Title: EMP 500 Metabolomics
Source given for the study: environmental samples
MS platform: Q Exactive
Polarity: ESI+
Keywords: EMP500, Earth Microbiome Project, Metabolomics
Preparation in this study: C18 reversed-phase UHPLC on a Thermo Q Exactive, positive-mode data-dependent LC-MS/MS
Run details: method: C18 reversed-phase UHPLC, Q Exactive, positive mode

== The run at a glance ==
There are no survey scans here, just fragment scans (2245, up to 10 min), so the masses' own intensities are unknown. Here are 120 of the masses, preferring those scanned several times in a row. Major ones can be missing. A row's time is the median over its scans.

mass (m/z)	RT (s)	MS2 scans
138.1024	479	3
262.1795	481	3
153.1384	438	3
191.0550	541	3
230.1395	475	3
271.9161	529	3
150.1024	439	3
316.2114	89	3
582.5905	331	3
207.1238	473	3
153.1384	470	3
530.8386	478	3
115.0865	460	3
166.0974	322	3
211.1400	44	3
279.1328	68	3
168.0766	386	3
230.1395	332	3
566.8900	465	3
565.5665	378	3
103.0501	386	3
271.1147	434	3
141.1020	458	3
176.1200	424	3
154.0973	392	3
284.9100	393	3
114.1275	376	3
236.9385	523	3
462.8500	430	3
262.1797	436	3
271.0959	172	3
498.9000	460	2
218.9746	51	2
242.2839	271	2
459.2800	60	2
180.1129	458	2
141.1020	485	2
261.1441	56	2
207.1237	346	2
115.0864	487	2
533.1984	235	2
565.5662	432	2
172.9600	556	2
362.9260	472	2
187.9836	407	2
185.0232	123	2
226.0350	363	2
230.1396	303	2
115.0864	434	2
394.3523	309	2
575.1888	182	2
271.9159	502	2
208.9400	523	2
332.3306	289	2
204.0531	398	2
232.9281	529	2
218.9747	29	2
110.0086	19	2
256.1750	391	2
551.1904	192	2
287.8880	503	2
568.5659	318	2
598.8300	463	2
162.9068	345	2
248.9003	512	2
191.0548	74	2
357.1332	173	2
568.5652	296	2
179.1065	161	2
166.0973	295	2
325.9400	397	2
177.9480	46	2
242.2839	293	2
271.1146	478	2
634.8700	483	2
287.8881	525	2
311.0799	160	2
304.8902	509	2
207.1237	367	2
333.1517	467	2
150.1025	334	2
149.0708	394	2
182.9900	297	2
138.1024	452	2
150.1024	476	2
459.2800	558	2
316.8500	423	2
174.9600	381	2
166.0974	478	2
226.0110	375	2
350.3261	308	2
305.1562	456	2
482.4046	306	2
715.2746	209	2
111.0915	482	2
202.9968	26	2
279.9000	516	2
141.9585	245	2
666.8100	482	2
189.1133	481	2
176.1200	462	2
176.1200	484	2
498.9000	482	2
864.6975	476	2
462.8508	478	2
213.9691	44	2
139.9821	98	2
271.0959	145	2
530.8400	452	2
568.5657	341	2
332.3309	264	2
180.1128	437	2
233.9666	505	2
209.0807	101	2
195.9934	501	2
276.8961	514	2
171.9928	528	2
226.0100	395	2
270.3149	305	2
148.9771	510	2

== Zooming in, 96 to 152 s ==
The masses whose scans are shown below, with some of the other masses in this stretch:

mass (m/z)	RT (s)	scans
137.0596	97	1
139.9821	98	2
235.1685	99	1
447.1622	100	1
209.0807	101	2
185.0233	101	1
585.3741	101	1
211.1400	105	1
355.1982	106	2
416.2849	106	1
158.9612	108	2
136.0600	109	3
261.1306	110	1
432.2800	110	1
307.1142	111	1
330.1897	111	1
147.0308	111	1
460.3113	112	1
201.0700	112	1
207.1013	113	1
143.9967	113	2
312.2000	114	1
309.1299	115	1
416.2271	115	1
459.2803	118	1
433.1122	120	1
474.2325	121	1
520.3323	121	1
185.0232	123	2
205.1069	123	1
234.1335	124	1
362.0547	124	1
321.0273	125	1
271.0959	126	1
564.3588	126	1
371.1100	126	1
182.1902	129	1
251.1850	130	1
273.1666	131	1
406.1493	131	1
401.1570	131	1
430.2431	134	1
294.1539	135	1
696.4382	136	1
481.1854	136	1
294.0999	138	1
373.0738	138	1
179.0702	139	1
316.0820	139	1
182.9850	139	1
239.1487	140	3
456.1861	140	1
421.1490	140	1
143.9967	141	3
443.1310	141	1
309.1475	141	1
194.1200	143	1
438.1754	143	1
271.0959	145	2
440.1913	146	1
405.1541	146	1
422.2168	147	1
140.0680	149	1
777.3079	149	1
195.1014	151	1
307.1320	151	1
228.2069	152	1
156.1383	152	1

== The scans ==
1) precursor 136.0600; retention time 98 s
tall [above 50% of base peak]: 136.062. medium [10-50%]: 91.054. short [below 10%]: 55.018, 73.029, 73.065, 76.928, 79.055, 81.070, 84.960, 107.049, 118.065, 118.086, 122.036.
Ion formula probably C4H10NO4+. May be an in-source fragment.

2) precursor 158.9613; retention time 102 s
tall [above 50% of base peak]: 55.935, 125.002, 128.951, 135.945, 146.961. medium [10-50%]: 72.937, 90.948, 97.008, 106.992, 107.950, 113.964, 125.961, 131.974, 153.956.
Reads as salt cluster ion. Estimated probability 0.80.

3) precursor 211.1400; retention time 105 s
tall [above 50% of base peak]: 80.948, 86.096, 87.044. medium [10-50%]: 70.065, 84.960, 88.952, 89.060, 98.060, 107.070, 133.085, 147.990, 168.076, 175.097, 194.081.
Small ions: 89.060 C4H9O2+, 87.044 C4H7O2+, 86.096 C5H12N+. Commonly read as 89.060 (polyethylene glycol unit), 86.096 (leucine or isoleucine immonium), though other structures fit.

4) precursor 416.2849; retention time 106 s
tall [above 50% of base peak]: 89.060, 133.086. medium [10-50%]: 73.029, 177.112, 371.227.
C18H42NO9+; most likely C18H38O9 as [M+NH4]+. No structure assigned. Estimated probability 0.82.
Ranked candidates for C18H38O9 [M+NH4]+: 3,6,9,12,15,18,21,24-octaoxahexacosan-1-ol, CCOCCOCCOCCOCCOCCOCCOCCOCCO, p=0.41; none of these, p=0.59
Peak assignments: 371.227 C16H35O9+ (loss of C2H7N); 177.112 C8H17O4+; 133.086 C6H13O3+; 89.060 C4H9O2+; 73.029 C3H5O2+

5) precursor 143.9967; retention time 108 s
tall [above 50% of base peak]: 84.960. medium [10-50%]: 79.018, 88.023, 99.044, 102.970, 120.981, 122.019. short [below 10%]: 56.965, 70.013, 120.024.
Reads as inorganic or metal-containing ion. A better scan would help confirm this. Estimated probability 0.78.

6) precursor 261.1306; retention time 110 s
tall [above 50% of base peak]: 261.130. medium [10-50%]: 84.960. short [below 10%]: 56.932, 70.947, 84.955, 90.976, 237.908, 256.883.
Ion formula C10H22NaO6+; adduct and structure open. Another ion of the same compound would help confirm this.

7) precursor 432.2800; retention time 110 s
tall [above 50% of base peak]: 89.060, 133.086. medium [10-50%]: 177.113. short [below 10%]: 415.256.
[M+NH4]+ of C18H38O10, probably Nonaethylene glycol, OCCOCCOCCOCCOCCOCCOCCOCCOCCO. Estimated probability 0.87.
Ranked candidates for C18H38O10 [M+NH4]+: Nonaethylene glycol, OCCOCCOCCOCCOCCOCCOCCOCCOCCO, p=0.87; none of these, p=0.13
Peak assignments: 415.256 C18H39O10+ (loss of NH3); 177.113 C8H17O4+; 133.086 C6H13O3+; 89.060 C4H9O2+

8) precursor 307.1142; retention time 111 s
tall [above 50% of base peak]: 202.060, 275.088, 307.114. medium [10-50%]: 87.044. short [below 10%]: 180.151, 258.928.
Ion formula probably C14H20NaO6+. Estimated probability 0.53.
Peak assignments: 307.114 precursor; 275.088 C13H16NaO5+ (loss of CH4O); 202.060 C10H11NaO3+•; 87.044 C4H7O2+

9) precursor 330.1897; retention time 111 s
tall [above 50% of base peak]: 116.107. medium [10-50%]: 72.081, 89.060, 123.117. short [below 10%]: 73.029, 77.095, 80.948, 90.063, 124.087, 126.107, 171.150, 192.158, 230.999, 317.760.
Ion formula probably C16H28NO6+. Estimated probability 0.84.
Peak assignments: 123.117 C9H15+; 116.107 C6H14NO+; 89.060 C4H9O2+; 73.029 C3H5O2+; 72.081 C4H10N+

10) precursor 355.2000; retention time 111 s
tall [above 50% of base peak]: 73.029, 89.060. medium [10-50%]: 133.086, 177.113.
Small ions: 89.060 C4H9O2+, 73.029 C3H5O2+. Commonly read as 89.060 (polyethylene glycol unit), though other structures fit.

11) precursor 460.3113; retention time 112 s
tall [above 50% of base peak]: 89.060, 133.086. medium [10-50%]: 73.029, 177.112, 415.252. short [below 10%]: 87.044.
Tentatively PEG-10EO, CCOCCOCCOCCOCCOCCOCCOCCOCCOCCO (C20H42O10, [M+NH4]+). Estimated probability 0.52.
Ranked candidates for C20H42O10 [M+NH4]+: PEG-10EO, CCOCCOCCOCCOCCOCCOCCOCCOCCOCCO, p=0.52; none of these, p=0.48
Peak assignments: 415.252 C18H39O10+ (loss of C2H7N); 177.112 C8H17O4+; 133.086 C6H13O3+; 89.060 C4H9O2+; 87.044 C4H7O2+; 73.029 C3H5O2+

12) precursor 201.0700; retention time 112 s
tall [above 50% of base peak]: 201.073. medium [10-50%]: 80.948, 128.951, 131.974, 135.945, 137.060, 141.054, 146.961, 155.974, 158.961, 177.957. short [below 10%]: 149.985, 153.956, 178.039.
Unassigned.

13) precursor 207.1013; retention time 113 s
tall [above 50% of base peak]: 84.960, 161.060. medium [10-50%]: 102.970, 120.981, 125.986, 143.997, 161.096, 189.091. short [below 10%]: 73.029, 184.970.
Reads as calcium adduct ion (CaC6H19N2O3+). Estimated probability 0.75.

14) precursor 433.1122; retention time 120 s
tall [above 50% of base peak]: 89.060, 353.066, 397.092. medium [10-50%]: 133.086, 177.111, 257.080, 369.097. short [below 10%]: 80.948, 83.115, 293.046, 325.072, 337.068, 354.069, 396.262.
Ion formula C21H21O10+; adduct and structure open. Estimated probability 0.96.
Peak assignments: 397.092 C21H17O8+ (loss of 2 H2O); 369.097 C20H17O7+ (loss of CH2O2 + H2O); 353.066 C19H13O7+; 325.072 C18H13O6+ (loss of C3H8O4); 257.080 C15H13O4+ (loss of C6H8O6); 133.086 C6H13O3+; 89.060 C4H9O2+

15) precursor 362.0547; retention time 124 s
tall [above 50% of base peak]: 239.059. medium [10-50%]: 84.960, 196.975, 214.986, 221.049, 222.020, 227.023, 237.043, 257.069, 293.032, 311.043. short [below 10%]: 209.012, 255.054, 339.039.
Formula candidates: C14H18ClNO6P+, score 0.08.

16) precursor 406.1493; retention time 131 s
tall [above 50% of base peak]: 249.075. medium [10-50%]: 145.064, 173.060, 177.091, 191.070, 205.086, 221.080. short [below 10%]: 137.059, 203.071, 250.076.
Ion formula probably C20H24NO8+. Estimated probability 0.86.
Peak assignments: 249.075 C13H13O5+ (loss of C7H11NO3); 221.080 C12H13O4+ (loss of C8H11NO4); 205.086 C12H13O3+; 203.071 C12H11O3+; 191.070 C11H11O3+; 177.091 C11H13O2+; 173.060 C11H9O2+; 145.064 C10H9O+; 137.059 C8H9O2+

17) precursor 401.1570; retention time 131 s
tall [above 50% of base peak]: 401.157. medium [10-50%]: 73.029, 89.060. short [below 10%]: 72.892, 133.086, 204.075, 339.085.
Ion formula probably C20H26NaO7+. Estimated probability 0.52.
Peak assignments: 401.157 precursor; 204.075 C10H13NaO3+•; 133.086 C6H13O3+; 89.060 C4H9O2+; 73.029 C3H5O2+

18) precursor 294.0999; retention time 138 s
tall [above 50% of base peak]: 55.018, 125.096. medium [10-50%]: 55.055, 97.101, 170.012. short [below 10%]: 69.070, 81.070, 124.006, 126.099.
Formula candidates: C11H20NO6S+, score 0.58; C14H17ClN3O2+, score 0.42. The first would be C11H19NO6S as [M+H]+. Under C11H20NO6S+: assigned product ions: 170.012 C3H8NO5S+, 125.096 C8H13O+, 124.006 C2H6NO3S+, 97.101 C7H13+, 81.070 C6H9+, 69.070 C5H9+, 55.055 C4H7+, 55.018 C3H3O+.

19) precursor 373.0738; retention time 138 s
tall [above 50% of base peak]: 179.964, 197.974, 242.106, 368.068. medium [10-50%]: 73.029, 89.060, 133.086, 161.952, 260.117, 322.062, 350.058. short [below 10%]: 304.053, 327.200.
Small ions: 89.060 C4H9O2+, 73.029 C3H5O2+. Commonly read as 89.060 (polyethylene glycol unit), though other structures fit.

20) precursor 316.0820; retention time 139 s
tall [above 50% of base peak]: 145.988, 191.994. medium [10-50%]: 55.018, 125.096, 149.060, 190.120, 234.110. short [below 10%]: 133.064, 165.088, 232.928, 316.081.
Small ions: 55.018 C3H3O+. Formula candidates: C11H19NNaO6S+, score 0.32.

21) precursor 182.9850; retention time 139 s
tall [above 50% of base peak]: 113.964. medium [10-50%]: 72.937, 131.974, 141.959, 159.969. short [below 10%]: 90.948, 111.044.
Reads as inorganic or metal-containing ion. Estimated probability 0.80.

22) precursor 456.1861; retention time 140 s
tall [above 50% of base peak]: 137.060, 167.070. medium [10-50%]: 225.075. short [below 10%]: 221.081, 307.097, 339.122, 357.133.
Ion formula probably C21H30NO10+. Estimated probability 0.81.
Peak assignments: 357.133 C20H21O6+; 339.122 C20H19O5+; 307.097 C19H15O4+; 225.075 C11H13O5+; 221.081 C12H13O4+; 167.070 C9H11O3+; 137.060 C8H9O2+

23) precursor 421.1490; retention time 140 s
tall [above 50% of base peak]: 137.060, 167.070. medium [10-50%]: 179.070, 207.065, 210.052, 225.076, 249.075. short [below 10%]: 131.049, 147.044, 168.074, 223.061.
Ion formula C21H25O9+; adduct and structure open. Estimated probability 0.99.
Peak assignments: 249.075 C13H13O5+ (loss of C8H12O4); 225.076 C11H13O5+ (loss of C10H12O4); 223.061 C11H11O5+ (loss of C10H14O4); 210.052 C10H10O5+•; 207.065 C11H11O4+; 179.070 C10H11O3+; 167.070 C9H11O3+; 147.044 C9H7O2+; 137.060 C8H9O2+; 131.049 C9H7O+

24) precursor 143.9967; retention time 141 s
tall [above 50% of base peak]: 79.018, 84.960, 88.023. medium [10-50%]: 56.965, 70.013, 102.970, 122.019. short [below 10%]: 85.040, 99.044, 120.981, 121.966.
Small ions: 79.018 C5H3O+.

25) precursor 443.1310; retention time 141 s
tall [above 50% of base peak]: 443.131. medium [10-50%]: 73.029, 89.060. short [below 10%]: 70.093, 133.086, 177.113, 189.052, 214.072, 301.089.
Ion formula probably C21H24NaO9+. Estimated probability 0.73.
Peak assignments: 443.131 precursor; 301.089 C11H18NaO8+ (loss of C10H6O); 189.052 C9H10NaO3+; 177.113 C8H17O4+; 133.086 C6H13O3+; 89.060 C4H9O2+; 73.029 C3H5O2+

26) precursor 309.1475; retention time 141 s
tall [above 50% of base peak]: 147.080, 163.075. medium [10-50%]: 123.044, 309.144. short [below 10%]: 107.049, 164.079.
Ion formula C20H21O3+; adduct and structure open. Estimated probability 0.93.
Peak assignments: 163.075 C10H11O2+ (loss of C10H10O); 147.080 C10H11O+ (loss of C10H10O2); 123.044 C7H7O2+ (loss of C13H14O); 107.049 C7H7O+

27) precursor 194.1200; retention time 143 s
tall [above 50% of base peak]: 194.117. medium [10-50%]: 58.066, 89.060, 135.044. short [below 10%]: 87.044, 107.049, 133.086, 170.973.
C11H16NO2+; most likely C11H15NO2 as [M+H]+. No structure assigned. Estimated probability 0.83.
Ranked candidates for C11H15NO2 [M+H]+: Butyl 4-aminobenzoate, CCCCOC(=O)c1ccc(N)cc1, p=0.20; pentyl pyridine-4-carboxylate, CCCCCOC(=O)c1ccncc1, p=0.04; none of these, p=0.76
Peak assignments: 194.117 precursor; 135.044 C8H7O2+ (loss of C3H9N); 107.049 C7H7O+ (loss of C4H9NO); 87.044 C4H7O2+ (loss of C7H9N); 58.066 C3H8N+ (loss of C8H8O2)

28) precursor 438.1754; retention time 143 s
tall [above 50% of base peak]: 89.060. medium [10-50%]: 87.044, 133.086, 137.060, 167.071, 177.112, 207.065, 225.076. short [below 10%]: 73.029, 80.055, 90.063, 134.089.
Ion formula probably C21H28NO9+. Another ion of the same compound would help confirm this. Estimated probability 0.78.
Peak assignments: 225.076 C11H13O5+; 207.065 C11H11O4+; 177.112 C8H17O4+; 167.071 C9H11O3+; 137.060 C8H9O2+; 133.086 C6H13O3+; 89.060 C4H9O2+; 87.044 C4H7O2+; 73.029 C3H5O2+

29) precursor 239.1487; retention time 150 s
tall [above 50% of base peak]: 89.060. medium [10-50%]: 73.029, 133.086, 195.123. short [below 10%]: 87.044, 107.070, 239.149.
[M+H]+ of C10H22O6, probably pentaethylene glycol, OCCOCCOCCOCCOCCO. Estimated probability 0.88. Likely class: Organooxygen compounds.
Ranked candidates for C10H22O6 [M+H]+: pentaethylene glycol, OCCOCCOCCOCCOCCO, p=0.88; none of these, p=0.12
Peak assignments: 239.149 precursor; 195.123 C8H19O5+ (loss of C2H4O); 133.086 C6H13O3+ (loss of C4H10O3); 107.070 C4H11O3+ (loss of C6H12O3); 89.060 C4H9O2+ (loss of C6H14O4); 87.044 C4H7O2+; 73.029 C3H5O2+

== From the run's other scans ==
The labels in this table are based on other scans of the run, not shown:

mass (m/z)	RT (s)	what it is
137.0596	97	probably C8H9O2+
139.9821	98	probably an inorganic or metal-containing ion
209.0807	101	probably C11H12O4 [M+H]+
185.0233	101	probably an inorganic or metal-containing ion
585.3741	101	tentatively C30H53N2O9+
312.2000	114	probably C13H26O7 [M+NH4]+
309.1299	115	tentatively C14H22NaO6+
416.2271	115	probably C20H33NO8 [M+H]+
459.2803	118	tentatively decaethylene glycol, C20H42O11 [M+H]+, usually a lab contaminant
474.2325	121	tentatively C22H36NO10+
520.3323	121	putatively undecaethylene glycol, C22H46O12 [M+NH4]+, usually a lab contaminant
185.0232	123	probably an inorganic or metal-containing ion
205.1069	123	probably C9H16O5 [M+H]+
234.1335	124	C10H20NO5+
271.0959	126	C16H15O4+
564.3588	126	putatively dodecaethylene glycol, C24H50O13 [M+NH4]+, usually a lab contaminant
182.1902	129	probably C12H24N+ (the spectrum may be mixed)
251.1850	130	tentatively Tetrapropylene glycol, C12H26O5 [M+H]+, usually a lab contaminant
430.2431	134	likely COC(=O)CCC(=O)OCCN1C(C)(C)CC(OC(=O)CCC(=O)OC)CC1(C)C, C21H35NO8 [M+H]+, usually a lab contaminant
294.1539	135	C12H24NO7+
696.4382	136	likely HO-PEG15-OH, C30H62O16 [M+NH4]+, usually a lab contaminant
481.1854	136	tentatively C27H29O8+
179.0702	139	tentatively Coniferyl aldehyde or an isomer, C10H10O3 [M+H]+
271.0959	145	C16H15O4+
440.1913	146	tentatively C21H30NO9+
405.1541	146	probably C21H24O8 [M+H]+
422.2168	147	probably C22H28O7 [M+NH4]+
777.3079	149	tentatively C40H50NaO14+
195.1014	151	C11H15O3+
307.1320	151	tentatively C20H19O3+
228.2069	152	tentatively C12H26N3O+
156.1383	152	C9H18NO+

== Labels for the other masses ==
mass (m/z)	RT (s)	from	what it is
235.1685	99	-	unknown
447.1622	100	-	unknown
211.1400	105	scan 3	unknown
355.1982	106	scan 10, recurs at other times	unknown (perhaps background, or a peak's tail)
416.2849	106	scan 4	probably C18H38O9 [M+NH4]+
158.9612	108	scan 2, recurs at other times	probably a salt cluster ion (perhaps background, or a peak's tail)
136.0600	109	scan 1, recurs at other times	tentatively C4H10NO4+ (perhaps background, or a peak's tail)
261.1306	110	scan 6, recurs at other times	probably C10H22NaO6+ (perhaps background, or a peak's tail)
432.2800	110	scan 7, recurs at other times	likely Nonaethylene glycol, C18H38O10 [M+NH4]+, usually a lab contaminant (perhaps background, or a peak's tail)
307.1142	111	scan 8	tentatively C14H20NaO6+
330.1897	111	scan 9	tentatively C16H28NO6+
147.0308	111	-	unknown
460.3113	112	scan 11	tentatively PEG-10EO, C20H42O10 [M+NH4]+, usually a lab contaminant
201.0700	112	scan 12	unknown
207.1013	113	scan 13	probably a calcium adduct ion
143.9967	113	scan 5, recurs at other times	probably an inorganic or metal-containing ion (perhaps background, or a peak's tail)
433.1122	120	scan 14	C21H21O10+
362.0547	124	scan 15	unknown
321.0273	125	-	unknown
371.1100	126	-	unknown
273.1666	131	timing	probably [M+Na]+ of the molecule that gives 251.1850 (tentatively Tetrapropylene glycol), usually a lab contaminant
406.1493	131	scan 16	tentatively C20H24NO8+
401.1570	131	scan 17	tentatively C20H26NaO7+
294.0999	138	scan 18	unknown
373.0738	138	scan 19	unknown
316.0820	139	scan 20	unknown
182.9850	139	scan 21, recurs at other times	probably an inorganic or metal-containing ion (perhaps background, or a peak's tail)
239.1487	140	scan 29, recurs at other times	likely pentaethylene glycol, C10H22O6 [M+H]+, usually a lab contaminant (perhaps background, or a peak's tail)
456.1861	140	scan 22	tentatively C21H30NO10+
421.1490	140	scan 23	C21H25O9+
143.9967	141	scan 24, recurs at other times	unknown (perhaps background, or a peak's tail)
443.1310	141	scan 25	tentatively C21H24NaO9+
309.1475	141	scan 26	C20H21O3+
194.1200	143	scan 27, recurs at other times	probably C11H15NO2 [M+H]+ (perhaps background, or a peak's tail)
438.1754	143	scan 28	tentatively C21H28NO9+
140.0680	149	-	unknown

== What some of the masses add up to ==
- At 130 s, 2 masses probably come from one molecule, tentatively Tetrapropylene glycol (C12H26O5), usually a lab contaminant: 251.1850 [M+H]+ and 273.1666 [M+Na]+.